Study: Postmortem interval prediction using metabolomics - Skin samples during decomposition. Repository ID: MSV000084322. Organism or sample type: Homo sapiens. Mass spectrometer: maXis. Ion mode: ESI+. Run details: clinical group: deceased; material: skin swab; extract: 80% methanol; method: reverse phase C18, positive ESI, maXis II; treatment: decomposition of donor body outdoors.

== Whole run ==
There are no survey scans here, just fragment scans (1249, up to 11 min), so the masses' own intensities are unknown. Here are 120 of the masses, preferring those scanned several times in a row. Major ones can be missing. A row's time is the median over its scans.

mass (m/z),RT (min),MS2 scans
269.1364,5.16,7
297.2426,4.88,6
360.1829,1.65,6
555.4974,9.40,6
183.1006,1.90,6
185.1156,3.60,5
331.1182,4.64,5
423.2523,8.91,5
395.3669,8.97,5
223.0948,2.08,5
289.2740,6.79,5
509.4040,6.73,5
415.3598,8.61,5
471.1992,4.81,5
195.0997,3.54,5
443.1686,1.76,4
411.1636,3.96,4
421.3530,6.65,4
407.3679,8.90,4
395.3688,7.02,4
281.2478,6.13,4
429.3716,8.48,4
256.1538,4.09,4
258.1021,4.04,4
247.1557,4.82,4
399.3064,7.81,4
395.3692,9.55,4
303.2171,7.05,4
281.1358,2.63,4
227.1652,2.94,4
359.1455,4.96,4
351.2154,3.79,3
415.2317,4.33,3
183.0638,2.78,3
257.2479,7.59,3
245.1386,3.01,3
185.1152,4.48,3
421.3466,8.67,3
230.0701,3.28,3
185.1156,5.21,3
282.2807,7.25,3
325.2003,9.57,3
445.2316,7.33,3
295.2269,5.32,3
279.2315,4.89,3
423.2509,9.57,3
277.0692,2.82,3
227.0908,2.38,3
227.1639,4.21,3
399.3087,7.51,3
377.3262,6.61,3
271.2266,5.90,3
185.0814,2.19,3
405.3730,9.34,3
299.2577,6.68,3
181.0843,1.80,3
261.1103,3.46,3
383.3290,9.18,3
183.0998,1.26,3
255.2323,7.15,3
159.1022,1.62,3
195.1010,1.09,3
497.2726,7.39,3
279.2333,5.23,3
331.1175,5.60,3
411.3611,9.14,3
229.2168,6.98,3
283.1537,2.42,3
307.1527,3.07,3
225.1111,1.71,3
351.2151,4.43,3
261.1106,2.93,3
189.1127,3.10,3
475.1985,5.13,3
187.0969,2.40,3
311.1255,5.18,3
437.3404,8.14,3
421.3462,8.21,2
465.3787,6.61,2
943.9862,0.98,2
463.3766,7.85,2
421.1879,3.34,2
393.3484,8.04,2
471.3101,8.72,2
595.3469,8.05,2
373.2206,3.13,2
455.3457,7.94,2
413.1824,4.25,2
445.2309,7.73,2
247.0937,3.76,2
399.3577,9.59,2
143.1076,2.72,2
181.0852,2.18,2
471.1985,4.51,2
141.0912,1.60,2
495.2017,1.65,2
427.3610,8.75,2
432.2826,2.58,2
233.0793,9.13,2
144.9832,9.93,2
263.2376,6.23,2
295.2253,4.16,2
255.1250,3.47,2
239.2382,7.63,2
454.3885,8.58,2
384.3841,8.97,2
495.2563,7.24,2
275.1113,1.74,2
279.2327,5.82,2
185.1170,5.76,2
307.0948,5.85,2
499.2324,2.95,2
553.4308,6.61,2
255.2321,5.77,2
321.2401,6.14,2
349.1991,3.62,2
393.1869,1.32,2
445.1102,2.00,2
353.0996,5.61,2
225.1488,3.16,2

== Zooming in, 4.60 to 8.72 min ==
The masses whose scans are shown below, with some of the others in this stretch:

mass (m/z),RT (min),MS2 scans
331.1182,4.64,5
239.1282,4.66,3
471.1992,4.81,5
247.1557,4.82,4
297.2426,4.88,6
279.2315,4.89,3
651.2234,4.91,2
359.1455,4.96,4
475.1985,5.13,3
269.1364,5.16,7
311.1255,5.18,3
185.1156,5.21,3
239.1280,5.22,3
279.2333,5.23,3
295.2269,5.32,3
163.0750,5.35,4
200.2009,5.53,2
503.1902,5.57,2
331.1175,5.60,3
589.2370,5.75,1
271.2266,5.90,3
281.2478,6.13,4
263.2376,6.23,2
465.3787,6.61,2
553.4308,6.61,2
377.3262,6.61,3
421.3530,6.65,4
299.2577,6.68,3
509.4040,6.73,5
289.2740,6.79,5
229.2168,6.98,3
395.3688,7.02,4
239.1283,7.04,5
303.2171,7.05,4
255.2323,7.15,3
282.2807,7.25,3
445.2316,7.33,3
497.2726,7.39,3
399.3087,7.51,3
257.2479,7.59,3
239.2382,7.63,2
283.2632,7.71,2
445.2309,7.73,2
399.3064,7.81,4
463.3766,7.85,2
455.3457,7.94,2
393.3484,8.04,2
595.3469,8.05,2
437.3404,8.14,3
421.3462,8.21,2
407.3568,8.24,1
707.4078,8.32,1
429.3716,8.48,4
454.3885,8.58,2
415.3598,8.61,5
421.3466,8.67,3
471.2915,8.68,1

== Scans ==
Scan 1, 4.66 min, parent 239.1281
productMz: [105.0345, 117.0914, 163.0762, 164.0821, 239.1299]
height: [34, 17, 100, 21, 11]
Likely formula C13H18O4 ([M+H]+, ion C13H19O4+).
Peak assignments:
  m/z 105.0345 C7H5O+
  m/z 117.0914 C6H13O2+
  m/z 163.0762 C10H11O2+
  m/z 239.1299 precursor

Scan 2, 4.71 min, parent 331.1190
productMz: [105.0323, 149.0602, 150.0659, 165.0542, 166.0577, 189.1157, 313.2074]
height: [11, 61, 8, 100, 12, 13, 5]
Likely formula C18H18O6 ([M+H]+, ion C18H19O6+). Class: Benzene and substituted derivatives.
Chance of each structure for C18H18O6 [M+H]+:
  O=C(OCCOCCOC(=O)c1ccc(O)cc1)c1ccccc1 (in silico) (17%)
  O=C(OCCOCCOC(=O)c1ccccc1O)c1ccccc1 (in silico) (6%)
  other (77%)
Peak assignments:
  m/z 105.0323 C7H5O+
  m/z 149.0602 C9H9O2+
  m/z 165.0542 C9H9O3+

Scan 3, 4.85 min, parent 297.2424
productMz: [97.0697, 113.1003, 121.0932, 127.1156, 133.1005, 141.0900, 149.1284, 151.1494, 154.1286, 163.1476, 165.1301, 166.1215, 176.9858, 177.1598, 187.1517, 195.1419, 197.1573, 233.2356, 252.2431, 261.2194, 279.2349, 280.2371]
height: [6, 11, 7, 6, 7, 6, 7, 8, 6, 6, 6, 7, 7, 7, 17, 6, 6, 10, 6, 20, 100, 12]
Composition C18H33O3+; not identified further.
Peak assignments:
  m/z 133.1005 C10H13+
  m/z 141.0900 C8H13O2+
  m/z 151.1494 C11H19+
  m/z 163.1476 C12H19+
  m/z 261.2194 C18H29O+
  m/z 279.2349 C18H31O2+

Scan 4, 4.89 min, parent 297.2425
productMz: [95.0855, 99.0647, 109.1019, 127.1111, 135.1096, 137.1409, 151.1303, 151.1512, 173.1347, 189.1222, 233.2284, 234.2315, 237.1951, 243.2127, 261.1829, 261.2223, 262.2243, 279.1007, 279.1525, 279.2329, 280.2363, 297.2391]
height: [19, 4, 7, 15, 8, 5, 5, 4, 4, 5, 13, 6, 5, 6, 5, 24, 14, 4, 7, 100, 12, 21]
Composition C18H33O3+; not identified further.
Peak assignments:
  m/z 95.0855 C7H11+
  m/z 109.1019 C8H13+
  m/z 127.1111 C8H15O+
  m/z 233.2284 C17H29+
  m/z 243.2127 C18H27+
  m/z 261.2223 C18H29O+
  m/z 279.2329 C18H31O2+
  m/z 297.2391 precursor

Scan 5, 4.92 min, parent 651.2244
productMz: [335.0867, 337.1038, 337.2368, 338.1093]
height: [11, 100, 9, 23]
Composition C36H36NaO10+; not identified further.

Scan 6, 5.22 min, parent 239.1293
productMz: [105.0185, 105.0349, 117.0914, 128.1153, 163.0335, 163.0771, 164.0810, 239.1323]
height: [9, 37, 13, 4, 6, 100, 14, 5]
Likely formula C13H18O4 ([M+H]+, ion C13H19O4+). Class: Benzene and substituted derivatives.
Peak assignments:
  m/z 105.0185 C3H5O4+
  m/z 105.0349 C7H5O+
  m/z 117.0914 C6H13O2+
  m/z 163.0771 C10H11O2+

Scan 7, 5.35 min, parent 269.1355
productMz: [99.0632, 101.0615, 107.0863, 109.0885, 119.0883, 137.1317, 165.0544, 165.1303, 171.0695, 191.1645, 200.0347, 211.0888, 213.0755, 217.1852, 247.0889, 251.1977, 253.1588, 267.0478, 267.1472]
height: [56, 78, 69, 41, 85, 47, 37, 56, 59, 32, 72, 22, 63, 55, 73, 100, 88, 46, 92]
Mass differences fit C4H8 to 213.0755. Small ions: 107.0863 C8H11+, 101.0615 C5H9O2+. No confident formula. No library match.

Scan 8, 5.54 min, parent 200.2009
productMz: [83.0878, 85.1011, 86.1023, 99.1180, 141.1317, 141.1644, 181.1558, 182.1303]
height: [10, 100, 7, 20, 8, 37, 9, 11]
Composition C12H26NO+; not identified further.
Peak assignments:
  m/z 85.1011 C6H13+
  m/z 99.1180 C7H15+
  m/z 141.1644 C10H21+

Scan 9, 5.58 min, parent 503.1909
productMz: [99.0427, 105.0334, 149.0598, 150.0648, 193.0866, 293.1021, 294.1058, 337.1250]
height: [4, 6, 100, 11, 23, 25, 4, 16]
Likely formula C26H30O10 ([M+H]+, ion C26H31O10+). Class: Benzene and substituted derivatives.
Chance of each structure for C26H30O10 [M+H]+:
  O=C(CCC(=O)OCCOCCOC(=O)c1ccccc1)OCCOCCOC(=O)c1ccccc1 (in silico) (22%)
  other (78%)
Peak assignments:
  m/z 99.0427 C5H7O2+
  m/z 105.0334 C7H5O+
  m/z 149.0598 C9H9O2+
  m/z 193.0866 C11H13O3+
  m/z 293.1021 C15H17O6+

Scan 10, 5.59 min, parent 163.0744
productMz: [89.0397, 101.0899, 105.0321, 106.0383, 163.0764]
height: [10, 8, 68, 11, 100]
Composition C10H11O2+; not identified further. Possibly formed in the source.
Peak assignments:
  m/z 89.0397 C7H5+
  m/z 105.0321 C7H5O+
  m/z 163.0764 precursor

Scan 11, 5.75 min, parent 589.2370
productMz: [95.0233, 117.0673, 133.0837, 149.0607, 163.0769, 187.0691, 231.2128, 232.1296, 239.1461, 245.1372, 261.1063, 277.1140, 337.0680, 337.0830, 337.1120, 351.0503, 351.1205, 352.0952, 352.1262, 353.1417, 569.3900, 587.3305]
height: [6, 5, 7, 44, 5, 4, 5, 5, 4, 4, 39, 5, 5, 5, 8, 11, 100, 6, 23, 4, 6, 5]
Formula candidates: C28H37N4O8S+, score 0.11. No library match.

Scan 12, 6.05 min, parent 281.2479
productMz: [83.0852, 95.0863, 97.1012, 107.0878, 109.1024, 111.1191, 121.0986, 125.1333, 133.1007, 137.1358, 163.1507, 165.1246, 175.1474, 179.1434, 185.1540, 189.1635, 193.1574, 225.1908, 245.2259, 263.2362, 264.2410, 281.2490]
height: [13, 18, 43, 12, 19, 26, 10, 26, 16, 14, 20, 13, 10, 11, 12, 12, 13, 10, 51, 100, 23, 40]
Likely formula C18H32O2 ([M+H]+, ion C18H33O2+).
Peak assignments:
  m/z 83.0852 C6H11+
  m/z 95.0863 C7H11+
  m/z 97.1012 C7H13+
  m/z 109.1024 C8H13+
  m/z 125.1333 C9H17+
  m/z 133.1007 C10H13+
  m/z 179.1434 C12H19O+
  m/z 185.1540 C11H21O2+
  m/z 193.1574 C13H21O+
  m/z 245.2259 C18H29+
  m/z 263.2362 C18H31O+
  m/z 281.2490 precursor

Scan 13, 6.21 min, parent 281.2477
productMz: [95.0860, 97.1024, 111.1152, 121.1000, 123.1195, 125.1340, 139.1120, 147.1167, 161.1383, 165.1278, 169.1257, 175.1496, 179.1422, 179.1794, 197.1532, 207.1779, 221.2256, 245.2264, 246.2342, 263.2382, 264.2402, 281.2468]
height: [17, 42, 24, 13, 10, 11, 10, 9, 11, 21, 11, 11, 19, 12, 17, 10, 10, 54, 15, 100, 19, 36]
Composition C18H33O2+; not identified further. Class: Fatty Acyls.
Peak assignments:
  m/z 95.0860 C7H11+
  m/z 97.1024 C7H13+
  m/z 111.1152 C8H15+
  m/z 121.1000 C9H13+
  m/z 125.1340 C9H17+
  m/z 139.1120 C9H15O+
  m/z 147.1167 C11H15+
  m/z 165.1278 C11H17O+
  m/z 179.1422 C12H19O+
  m/z 179.1794 C13H23+
  m/z 197.1532 C12H21O2+
  m/z 221.2256 C16H29+
  m/z 245.2264 C18H29+
  m/z 263.2382 C18H31O+
  m/z 281.2468 precursor

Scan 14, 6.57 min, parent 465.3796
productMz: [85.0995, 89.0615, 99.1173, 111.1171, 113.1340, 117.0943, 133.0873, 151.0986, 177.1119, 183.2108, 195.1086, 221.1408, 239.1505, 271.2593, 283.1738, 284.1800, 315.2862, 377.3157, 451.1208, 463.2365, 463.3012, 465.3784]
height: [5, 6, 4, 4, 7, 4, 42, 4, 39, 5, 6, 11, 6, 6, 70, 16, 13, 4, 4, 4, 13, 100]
Likely formula C25H52O7 ([M+H]+, ion C25H53O7+).
Chance of each structure for C25H52O7 [M+H]+:
  CCCCCCCCCCCCCOCCOCCOCCOCCOCCOCCO (34%)
  CC(C)CCCCCCCCCCOCCOCCOCCOCCOCCOCCO (13%)
  other (53%)
Peak assignments:
  m/z 85.0995 C6H13+
  m/z 99.1173 C7H15+
  m/z 111.1171 C8H15+
  m/z 113.1340 C8H17+
  m/z 183.2108 C13H27+
  m/z 239.1505 C10H23O6+
  m/z 283.1738 C12H27O7+
  m/z 315.2862 C19H39O3+
  m/z 465.3784 precursor

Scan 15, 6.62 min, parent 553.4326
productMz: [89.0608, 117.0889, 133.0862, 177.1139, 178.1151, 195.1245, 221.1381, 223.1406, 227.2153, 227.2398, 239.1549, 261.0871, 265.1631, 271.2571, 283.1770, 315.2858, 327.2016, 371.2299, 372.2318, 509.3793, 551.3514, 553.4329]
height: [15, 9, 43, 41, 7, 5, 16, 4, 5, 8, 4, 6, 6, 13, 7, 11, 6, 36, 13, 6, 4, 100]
Likely formula C29H60O9 ([M+H]+, ion C29H61O9+). Class: Organooxygen compounds.
Chance of each structure for C29H60O9 [M+H]+:
  CCCCCCCCCCCCCOCCOCCOCCOCCOCCOCCOCCOCCO (36%)
  CC(C)CCCCCCCCCCOCCOCCOCCOCCOCCOCCOCCOCCO (5%)
  other (59%)
Peak assignments:
  m/z 89.0608 C4H9O2+
  m/z 133.0862 C6H13O3+
  m/z 177.1139 C8H17O4+
  m/z 195.1245 C8H19O5+
  m/z 221.1381 C10H21O5+
  m/z 265.1631 C12H25O6+
  m/z 283.1770 C12H27O7+
  m/z 327.2016 C14H31O8+
  m/z 371.2299 C16H35O9+
  m/z 553.4329 precursor

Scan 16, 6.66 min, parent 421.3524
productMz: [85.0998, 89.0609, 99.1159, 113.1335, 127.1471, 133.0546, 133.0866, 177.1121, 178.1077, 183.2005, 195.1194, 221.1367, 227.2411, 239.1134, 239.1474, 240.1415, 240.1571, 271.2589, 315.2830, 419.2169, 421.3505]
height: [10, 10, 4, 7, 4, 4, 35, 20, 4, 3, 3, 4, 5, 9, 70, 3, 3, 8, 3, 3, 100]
Likely formula C23H48O6 ([M+H]+, ion C23H49O6+). Class: Organooxygen compounds.
Chance of each structure for C23H48O6 [M+H]+:
  2-[2-[2-[2-(2-tridecoxyethoxy)ethoxy]ethoxy]ethoxy]ethanol, CCCCCCCCCCCCCOCCOCCOCCOCCOCCO (46%)
  CC(C)CC(C)CC(C)CC(C)COCCOCCOCCOCCOCCO (4%)
  CC(C)CC(C)CCCC(C)CCOCCOCCOCCOCCOCCO (3%)
  other (47%)
Peak assignments:
  m/z 85.0998 C6H13+
  m/z 99.1159 C7H15+
  m/z 113.1335 C8H17+
  m/z 127.1471 C9H19+
  m/z 239.1474 C10H23O6+
  m/z 421.3505 precursor

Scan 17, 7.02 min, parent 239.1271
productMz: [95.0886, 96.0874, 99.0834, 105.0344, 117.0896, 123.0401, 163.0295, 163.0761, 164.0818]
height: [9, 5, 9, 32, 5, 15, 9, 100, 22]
Likely formula C13H18O4 ([M+H]+, ion C13H19O4+). Class: Benzene and substituted derivatives.
Peak assignments:
  m/z 105.0344 C7H5O+
  m/z 117.0896 C6H13O2+
  m/z 163.0761 C10H11O2+

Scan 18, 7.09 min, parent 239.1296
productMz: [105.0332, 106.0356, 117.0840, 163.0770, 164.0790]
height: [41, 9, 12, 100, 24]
Likely formula C13H18O4 ([M+H]+, ion C13H19O4+). Class: Benzene and substituted derivatives.
Peak assignments:
  m/z 105.0332 C7H5O+
  m/z 163.0770 C10H11O2+

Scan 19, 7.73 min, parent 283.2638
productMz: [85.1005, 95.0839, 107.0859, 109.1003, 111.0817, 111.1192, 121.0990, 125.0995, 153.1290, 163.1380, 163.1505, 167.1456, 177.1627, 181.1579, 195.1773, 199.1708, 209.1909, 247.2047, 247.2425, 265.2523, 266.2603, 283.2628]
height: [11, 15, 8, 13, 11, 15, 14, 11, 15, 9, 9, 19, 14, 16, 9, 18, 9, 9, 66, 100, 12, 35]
Composition C18H35O2+; not identified further. Class: Fatty Acyls.
Peak assignments:
  m/z 85.1005 C6H13+
  m/z 95.0839 C7H11+
  m/z 107.0859 C8H11+
  m/z 109.1003 C8H13+
  m/z 111.0817 C7H11O+
  m/z 153.1290 C10H17O+
  m/z 181.1579 C12H21O+
  m/z 199.1708 C12H23O2+
  m/z 209.1909 C14H25O+
  m/z 247.2425 C18H31+
  m/z 265.2523 C18H33O+
  m/z 283.2628 precursor

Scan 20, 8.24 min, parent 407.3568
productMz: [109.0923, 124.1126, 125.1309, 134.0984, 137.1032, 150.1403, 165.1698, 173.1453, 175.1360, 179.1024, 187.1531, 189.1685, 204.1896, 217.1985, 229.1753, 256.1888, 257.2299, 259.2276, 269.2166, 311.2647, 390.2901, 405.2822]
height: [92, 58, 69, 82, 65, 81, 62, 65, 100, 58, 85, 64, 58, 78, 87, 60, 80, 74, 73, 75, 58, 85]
Small ions: 125.1309 C9H17+, 124.1126 C8H14N+. No confident formula. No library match.

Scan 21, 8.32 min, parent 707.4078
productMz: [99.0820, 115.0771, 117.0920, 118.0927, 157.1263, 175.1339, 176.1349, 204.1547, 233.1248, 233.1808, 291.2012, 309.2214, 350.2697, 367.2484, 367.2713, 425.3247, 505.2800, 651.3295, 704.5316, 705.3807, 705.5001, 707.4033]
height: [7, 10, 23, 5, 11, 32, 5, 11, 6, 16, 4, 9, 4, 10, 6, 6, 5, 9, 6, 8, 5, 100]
Small ions: 115.0771 C6H11O2+, 99.0820 C6H11O+. No confident formula. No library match.

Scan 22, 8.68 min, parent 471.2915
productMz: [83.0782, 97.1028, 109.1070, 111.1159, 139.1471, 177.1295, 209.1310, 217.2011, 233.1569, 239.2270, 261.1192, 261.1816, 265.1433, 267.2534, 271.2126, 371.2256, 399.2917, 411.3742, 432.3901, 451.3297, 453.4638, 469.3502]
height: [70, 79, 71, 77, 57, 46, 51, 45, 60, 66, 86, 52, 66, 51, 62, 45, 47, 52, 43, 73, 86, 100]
Small ions: 139.1471 C10H19+, 111.1159 C8H15+, 97.1028 C7H13+. No confident formula. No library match.

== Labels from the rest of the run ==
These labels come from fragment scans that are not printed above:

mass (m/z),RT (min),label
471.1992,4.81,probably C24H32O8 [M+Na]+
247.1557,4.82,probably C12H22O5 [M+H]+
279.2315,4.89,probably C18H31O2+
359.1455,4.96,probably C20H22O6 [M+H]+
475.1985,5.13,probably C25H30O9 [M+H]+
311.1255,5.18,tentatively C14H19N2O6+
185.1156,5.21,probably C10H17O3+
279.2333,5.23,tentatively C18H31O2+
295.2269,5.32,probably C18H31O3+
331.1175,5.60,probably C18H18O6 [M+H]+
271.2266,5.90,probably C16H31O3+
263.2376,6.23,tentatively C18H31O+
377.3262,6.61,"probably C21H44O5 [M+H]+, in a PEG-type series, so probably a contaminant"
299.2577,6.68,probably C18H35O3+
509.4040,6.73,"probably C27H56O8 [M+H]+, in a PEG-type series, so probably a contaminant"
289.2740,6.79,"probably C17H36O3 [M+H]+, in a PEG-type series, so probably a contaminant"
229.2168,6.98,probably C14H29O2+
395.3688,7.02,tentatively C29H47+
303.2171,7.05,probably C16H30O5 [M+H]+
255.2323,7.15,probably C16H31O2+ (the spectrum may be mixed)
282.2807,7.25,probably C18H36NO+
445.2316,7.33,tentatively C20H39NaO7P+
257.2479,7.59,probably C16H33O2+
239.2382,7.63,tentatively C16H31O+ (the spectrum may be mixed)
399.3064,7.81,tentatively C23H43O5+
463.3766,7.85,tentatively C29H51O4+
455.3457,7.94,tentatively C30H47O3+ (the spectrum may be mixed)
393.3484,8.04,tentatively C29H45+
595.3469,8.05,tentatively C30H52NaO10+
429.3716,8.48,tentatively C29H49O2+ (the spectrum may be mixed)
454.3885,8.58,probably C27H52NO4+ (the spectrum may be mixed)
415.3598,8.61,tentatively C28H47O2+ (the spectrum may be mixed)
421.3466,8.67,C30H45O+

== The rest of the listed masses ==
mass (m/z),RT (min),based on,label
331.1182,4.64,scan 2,probably C18H18O6 [M+H]+
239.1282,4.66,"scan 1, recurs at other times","probably C13H18O4 [M+H]+ (perhaps background, or a peak's tail)"
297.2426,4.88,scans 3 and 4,C18H33O3+
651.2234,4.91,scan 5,C36H36NaO10+
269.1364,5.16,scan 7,unknown
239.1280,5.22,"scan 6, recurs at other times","probably C13H18O4 [M+H]+ (perhaps background, or a peak's tail)"
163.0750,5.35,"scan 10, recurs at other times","C10H11O2+ (perhaps background, or a peak's tail)"
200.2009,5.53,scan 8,C12H26NO+
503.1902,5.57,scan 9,probably C26H30O10 [M+H]+
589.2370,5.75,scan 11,unknown
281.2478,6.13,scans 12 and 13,probably C18H32O2 [M+H]+
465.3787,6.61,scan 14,"probably C25H52O7 [M+H]+, in a PEG-type series, so probably a contaminant"
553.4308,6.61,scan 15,"probably C29H60O9 [M+H]+, in a PEG-type series, so probably a contaminant"
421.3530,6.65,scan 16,"probably C23H48O6 [M+H]+, in a PEG-type series, so probably a contaminant"
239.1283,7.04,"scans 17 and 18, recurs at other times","probably C13H18O4 [M+H]+ (perhaps background, or a peak's tail)"
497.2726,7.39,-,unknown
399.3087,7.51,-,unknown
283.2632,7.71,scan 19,C18H35O2+
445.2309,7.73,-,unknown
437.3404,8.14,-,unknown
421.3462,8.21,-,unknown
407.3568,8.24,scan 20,unknown
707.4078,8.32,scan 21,unknown
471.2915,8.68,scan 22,unknown